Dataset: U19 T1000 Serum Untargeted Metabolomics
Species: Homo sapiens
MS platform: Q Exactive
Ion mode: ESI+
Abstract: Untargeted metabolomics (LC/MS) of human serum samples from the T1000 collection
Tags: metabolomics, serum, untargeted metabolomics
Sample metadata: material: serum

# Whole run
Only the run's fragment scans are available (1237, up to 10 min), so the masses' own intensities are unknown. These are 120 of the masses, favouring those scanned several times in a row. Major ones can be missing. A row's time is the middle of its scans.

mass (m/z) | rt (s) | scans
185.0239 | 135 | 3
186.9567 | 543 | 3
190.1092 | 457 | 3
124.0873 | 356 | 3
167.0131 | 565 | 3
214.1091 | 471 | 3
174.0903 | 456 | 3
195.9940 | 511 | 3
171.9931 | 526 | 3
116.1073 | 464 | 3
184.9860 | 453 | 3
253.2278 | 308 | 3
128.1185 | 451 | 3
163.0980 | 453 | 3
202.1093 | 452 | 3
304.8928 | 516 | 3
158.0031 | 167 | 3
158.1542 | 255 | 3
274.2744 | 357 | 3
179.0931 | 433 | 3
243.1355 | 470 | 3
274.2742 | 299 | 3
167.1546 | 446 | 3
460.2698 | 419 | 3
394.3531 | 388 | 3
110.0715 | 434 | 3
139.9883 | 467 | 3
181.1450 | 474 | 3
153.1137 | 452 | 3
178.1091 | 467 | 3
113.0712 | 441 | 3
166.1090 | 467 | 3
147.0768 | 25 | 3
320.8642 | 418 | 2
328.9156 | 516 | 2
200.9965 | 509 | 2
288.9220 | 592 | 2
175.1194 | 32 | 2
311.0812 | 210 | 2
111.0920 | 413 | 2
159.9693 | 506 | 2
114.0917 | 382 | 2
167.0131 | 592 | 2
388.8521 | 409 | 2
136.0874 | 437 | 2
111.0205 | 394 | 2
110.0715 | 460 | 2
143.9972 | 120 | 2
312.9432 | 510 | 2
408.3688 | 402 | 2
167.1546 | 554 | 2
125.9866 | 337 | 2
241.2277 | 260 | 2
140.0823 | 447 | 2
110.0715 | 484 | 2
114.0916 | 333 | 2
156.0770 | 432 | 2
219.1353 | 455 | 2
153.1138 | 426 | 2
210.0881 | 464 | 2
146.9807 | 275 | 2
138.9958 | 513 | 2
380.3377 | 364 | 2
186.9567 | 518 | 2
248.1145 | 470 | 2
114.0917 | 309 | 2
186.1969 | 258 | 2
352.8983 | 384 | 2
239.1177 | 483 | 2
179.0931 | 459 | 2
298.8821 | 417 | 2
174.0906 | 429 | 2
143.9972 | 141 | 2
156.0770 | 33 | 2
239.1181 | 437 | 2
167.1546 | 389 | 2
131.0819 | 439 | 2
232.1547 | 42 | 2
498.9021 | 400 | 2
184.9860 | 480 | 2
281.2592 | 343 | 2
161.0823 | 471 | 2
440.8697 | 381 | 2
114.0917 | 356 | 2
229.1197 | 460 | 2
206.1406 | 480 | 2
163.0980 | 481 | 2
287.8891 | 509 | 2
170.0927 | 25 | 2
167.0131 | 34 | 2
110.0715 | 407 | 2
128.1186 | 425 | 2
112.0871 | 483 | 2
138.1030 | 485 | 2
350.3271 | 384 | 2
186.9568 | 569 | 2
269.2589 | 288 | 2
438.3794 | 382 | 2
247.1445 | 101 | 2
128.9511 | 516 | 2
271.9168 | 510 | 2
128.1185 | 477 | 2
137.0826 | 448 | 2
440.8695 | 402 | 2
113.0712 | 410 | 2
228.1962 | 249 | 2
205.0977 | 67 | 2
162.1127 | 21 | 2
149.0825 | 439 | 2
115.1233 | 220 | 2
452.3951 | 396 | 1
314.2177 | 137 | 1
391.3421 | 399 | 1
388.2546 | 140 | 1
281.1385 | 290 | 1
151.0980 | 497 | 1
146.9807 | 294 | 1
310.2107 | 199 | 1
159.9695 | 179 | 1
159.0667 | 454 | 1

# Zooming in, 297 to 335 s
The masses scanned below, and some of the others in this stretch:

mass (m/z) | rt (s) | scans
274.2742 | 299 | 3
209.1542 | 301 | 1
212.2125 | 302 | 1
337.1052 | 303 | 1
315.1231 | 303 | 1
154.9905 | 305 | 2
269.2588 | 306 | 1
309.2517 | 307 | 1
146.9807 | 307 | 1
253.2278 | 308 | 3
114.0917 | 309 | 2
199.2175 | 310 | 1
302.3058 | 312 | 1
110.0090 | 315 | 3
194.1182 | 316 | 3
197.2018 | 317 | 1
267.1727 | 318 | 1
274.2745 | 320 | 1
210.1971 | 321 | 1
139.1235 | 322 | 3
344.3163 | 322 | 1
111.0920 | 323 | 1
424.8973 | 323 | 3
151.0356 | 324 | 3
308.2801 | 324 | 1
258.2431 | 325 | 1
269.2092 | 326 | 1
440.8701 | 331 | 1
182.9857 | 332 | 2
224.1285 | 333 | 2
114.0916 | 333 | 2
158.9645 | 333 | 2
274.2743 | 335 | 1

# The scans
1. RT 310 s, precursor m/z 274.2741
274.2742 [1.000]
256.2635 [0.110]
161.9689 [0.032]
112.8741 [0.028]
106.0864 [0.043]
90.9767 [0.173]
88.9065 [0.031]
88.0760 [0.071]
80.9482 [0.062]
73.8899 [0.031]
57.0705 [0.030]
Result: Ion formula C16H36NO2+; adduct and structure open.

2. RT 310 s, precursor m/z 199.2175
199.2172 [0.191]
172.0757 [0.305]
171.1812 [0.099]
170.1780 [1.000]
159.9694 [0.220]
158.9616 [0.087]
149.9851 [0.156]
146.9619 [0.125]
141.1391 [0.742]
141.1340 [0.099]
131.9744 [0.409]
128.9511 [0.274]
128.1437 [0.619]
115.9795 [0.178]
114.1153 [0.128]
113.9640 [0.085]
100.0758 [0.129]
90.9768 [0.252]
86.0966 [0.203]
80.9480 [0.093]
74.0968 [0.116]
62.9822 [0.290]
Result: Fragments with one fitting formula: 141.1391 C8H17N2+, 128.1437 C8H18N+, 86.0966 C5H12N+, 74.0968 C4H12N+. Often a marker: 86.0966 (leucine or isoleucine immonium); isomers are possible. Formula candidates: C12H27N2+ 0.17. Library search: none.

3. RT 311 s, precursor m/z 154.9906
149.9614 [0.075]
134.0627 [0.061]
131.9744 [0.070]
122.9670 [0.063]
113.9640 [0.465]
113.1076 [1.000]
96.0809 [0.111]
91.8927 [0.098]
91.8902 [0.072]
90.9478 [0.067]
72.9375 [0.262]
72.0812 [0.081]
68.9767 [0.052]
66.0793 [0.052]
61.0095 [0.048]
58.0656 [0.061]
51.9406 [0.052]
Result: Likely inorganic or metal-containing ion.

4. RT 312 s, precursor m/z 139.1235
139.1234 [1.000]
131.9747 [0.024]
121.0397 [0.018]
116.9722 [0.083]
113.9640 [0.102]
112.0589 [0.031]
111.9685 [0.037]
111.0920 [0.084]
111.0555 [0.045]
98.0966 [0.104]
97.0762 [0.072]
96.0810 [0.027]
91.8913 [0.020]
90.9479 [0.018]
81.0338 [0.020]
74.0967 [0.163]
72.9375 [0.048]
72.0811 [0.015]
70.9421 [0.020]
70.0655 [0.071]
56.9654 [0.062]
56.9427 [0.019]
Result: Best ion formula, uncertain: C8H15N2+. A better scan would help confirm this.

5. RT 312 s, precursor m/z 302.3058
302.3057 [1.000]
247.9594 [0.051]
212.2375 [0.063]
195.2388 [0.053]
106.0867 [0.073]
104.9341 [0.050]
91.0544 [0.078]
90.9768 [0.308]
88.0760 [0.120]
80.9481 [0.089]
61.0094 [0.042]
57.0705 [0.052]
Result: Best ion formula, uncertain: C18H40NO2+. A better scan would help confirm this.

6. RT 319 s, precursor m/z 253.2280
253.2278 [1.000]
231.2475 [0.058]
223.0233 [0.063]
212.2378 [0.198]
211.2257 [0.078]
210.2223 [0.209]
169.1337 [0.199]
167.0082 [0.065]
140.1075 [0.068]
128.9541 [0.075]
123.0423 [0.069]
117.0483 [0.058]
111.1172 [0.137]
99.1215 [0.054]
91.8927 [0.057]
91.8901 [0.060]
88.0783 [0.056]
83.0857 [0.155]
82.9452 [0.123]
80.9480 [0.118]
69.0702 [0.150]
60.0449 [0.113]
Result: Best ion formula, uncertain: C15H29N2O+. A better scan would help confirm this.

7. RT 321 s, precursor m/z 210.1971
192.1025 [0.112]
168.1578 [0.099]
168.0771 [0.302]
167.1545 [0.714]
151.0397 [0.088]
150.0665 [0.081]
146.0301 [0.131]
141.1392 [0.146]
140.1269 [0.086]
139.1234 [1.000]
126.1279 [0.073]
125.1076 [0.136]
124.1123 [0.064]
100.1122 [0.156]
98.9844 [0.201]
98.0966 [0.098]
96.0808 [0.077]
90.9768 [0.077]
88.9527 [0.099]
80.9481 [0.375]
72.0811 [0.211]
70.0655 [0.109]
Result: Best ion formula, uncertain: C12H24N3+.
Peak assignments: 70.0655: C4H8N+; 72.0811: C4H10N+; 96.0808: C6H10N+; 98.0966: C6H12N+; 100.1122: C6H14N+; 124.1123: C8H14N+ (C4H10N2 lost); 125.1076: C7H13N2+ (C5H11N lost); 126.1279: C8H16N+ (C4H8N2 lost); 139.1234: C8H15N2+ (C4H9N lost); 141.1392: C8H17N2+ (C4H7N lost); 167.1545: C10H19N2+ (C2H5N lost)

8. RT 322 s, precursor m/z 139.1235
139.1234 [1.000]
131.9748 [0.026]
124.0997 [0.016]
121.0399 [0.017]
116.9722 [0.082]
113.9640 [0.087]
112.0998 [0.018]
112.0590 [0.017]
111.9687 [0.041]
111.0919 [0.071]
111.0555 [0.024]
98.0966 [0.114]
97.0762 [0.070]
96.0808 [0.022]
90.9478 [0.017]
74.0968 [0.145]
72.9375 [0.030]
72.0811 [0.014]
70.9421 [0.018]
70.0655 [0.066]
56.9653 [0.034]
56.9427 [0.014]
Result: Best ion formula, uncertain: C8H15N2+. A better scan would help confirm this.
Peak assignments: 70.0655: C4H8N+ (C4H7N lost); 72.0811: C4H10N+ (C4H5N lost); 74.0968: C4H12N+ (C4H3N lost); 96.0808: C6H10N+ (C2H5N lost); 97.0762: C5H9N2+ (C3H6 lost); 98.0966: C6H12N+ (C2H3N lost); 111.0919: C6H11N2+ (C2H4 lost); 139.1234: precursor

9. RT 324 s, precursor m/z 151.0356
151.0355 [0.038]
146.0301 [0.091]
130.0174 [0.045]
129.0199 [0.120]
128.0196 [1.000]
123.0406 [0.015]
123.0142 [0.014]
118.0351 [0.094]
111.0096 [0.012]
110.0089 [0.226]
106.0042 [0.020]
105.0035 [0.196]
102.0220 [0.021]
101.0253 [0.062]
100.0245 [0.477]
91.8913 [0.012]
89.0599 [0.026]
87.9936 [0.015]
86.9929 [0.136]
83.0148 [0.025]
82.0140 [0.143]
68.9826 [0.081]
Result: Probably not a sample metabolite as such: magnesium adduct ion, MgC5H7N2O2+.

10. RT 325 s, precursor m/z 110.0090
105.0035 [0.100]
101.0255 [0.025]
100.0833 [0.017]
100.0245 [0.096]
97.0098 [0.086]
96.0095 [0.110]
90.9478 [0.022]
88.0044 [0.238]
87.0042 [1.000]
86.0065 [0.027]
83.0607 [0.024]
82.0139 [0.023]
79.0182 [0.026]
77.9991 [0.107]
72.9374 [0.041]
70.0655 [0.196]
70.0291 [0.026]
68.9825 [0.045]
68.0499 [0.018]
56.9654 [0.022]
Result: Probably not a sample metabolite as such: magnesium adduct ion, MgC3H4NO2+.

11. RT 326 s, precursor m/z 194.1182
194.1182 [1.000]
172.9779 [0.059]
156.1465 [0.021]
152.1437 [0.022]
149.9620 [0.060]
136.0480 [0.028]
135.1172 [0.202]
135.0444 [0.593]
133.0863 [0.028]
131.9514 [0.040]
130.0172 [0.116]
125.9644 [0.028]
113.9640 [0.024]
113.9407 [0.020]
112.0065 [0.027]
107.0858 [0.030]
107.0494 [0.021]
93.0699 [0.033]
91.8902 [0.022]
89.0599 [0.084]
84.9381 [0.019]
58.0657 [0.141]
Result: Best ion formula, uncertain: C11H16NO2+.
Peak assignments: 58.0657: C3H8N+; 93.0699: C7H9+; 107.0858: C8H11+ (C3H5NO2 lost); 135.0444: C8H7O2+ (C3H9N lost); 135.1172: C10H15+ (CHNO2 lost); 194.1182: precursor

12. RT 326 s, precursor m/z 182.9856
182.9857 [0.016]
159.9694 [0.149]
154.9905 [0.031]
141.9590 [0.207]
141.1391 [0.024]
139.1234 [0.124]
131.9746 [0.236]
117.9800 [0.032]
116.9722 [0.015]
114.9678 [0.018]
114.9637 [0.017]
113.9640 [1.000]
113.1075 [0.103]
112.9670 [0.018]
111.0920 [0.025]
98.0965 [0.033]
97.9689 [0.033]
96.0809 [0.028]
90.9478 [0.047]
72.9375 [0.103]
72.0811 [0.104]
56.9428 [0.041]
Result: Likely inorganic or metal-containing ion.

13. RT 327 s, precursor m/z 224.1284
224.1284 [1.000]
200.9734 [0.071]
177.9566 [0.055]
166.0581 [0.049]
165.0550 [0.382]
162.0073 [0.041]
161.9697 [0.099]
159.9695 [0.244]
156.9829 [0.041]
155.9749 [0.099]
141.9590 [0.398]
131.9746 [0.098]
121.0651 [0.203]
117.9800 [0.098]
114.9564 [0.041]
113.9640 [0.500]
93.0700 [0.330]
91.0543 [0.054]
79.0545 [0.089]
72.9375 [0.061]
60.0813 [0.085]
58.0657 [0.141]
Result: Ion formula C12H18NO3+; adduct and structure open.

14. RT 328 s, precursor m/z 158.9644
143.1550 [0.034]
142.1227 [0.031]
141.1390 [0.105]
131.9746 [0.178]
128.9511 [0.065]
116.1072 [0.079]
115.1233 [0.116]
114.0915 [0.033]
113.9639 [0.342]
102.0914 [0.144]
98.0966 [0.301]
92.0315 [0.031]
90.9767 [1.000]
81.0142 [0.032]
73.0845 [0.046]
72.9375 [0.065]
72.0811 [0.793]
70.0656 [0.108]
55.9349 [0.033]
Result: Likely salt cluster ion. A better scan would help confirm this.

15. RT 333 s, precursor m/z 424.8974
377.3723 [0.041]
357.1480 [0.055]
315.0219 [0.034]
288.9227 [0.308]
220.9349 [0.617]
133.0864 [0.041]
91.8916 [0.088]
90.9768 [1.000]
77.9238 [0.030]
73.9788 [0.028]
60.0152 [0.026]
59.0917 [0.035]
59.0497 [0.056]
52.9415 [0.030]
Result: Likely inorganic or metal-containing ion. A better scan would help confirm this.

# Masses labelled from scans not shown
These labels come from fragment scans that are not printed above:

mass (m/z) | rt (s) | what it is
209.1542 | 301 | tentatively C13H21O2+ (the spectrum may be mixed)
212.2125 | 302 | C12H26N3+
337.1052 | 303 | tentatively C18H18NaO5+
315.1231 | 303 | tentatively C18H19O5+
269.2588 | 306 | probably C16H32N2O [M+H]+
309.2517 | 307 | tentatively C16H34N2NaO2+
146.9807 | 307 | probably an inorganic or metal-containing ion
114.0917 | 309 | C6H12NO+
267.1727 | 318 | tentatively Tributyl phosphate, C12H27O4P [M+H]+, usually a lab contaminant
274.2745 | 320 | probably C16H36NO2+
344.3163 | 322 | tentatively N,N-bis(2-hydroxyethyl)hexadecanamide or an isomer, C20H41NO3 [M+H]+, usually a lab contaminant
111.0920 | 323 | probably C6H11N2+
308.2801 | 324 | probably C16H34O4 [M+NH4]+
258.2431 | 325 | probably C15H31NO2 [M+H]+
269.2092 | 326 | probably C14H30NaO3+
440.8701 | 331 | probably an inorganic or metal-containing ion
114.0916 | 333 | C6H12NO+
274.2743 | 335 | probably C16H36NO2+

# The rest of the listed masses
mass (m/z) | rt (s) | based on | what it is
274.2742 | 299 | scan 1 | probably C16H36NO2+
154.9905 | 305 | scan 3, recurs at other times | probably an inorganic or metal-containing ion (perhaps background, or a peak's tail)
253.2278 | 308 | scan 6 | tentatively C15H29N2O+
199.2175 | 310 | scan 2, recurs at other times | unknown (perhaps background, or a peak's tail)
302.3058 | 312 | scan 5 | tentatively C18H40NO2+
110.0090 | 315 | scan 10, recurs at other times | probably a magnesium adduct ion (perhaps background, or a peak's tail)
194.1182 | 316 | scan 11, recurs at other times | tentatively C11H16NO2+ (perhaps background, or a peak's tail)
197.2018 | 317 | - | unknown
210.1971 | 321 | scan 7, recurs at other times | tentatively C12H24N3+ (perhaps background, or a peak's tail)
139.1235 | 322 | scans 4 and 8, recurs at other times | tentatively C8H15N2+ (perhaps background, or a peak's tail)
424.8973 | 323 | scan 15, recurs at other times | probably an inorganic or metal-containing ion (perhaps background, or a peak's tail)
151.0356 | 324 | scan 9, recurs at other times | probably a magnesium adduct ion (perhaps background, or a peak's tail)
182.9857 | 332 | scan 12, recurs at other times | probably an inorganic or metal-containing ion (perhaps background, or a peak's tail)
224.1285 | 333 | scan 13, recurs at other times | probably C12H18NO3+ (perhaps background, or a peak's tail)
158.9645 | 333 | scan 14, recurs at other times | probably a salt cluster ion (perhaps background, or a peak's tail)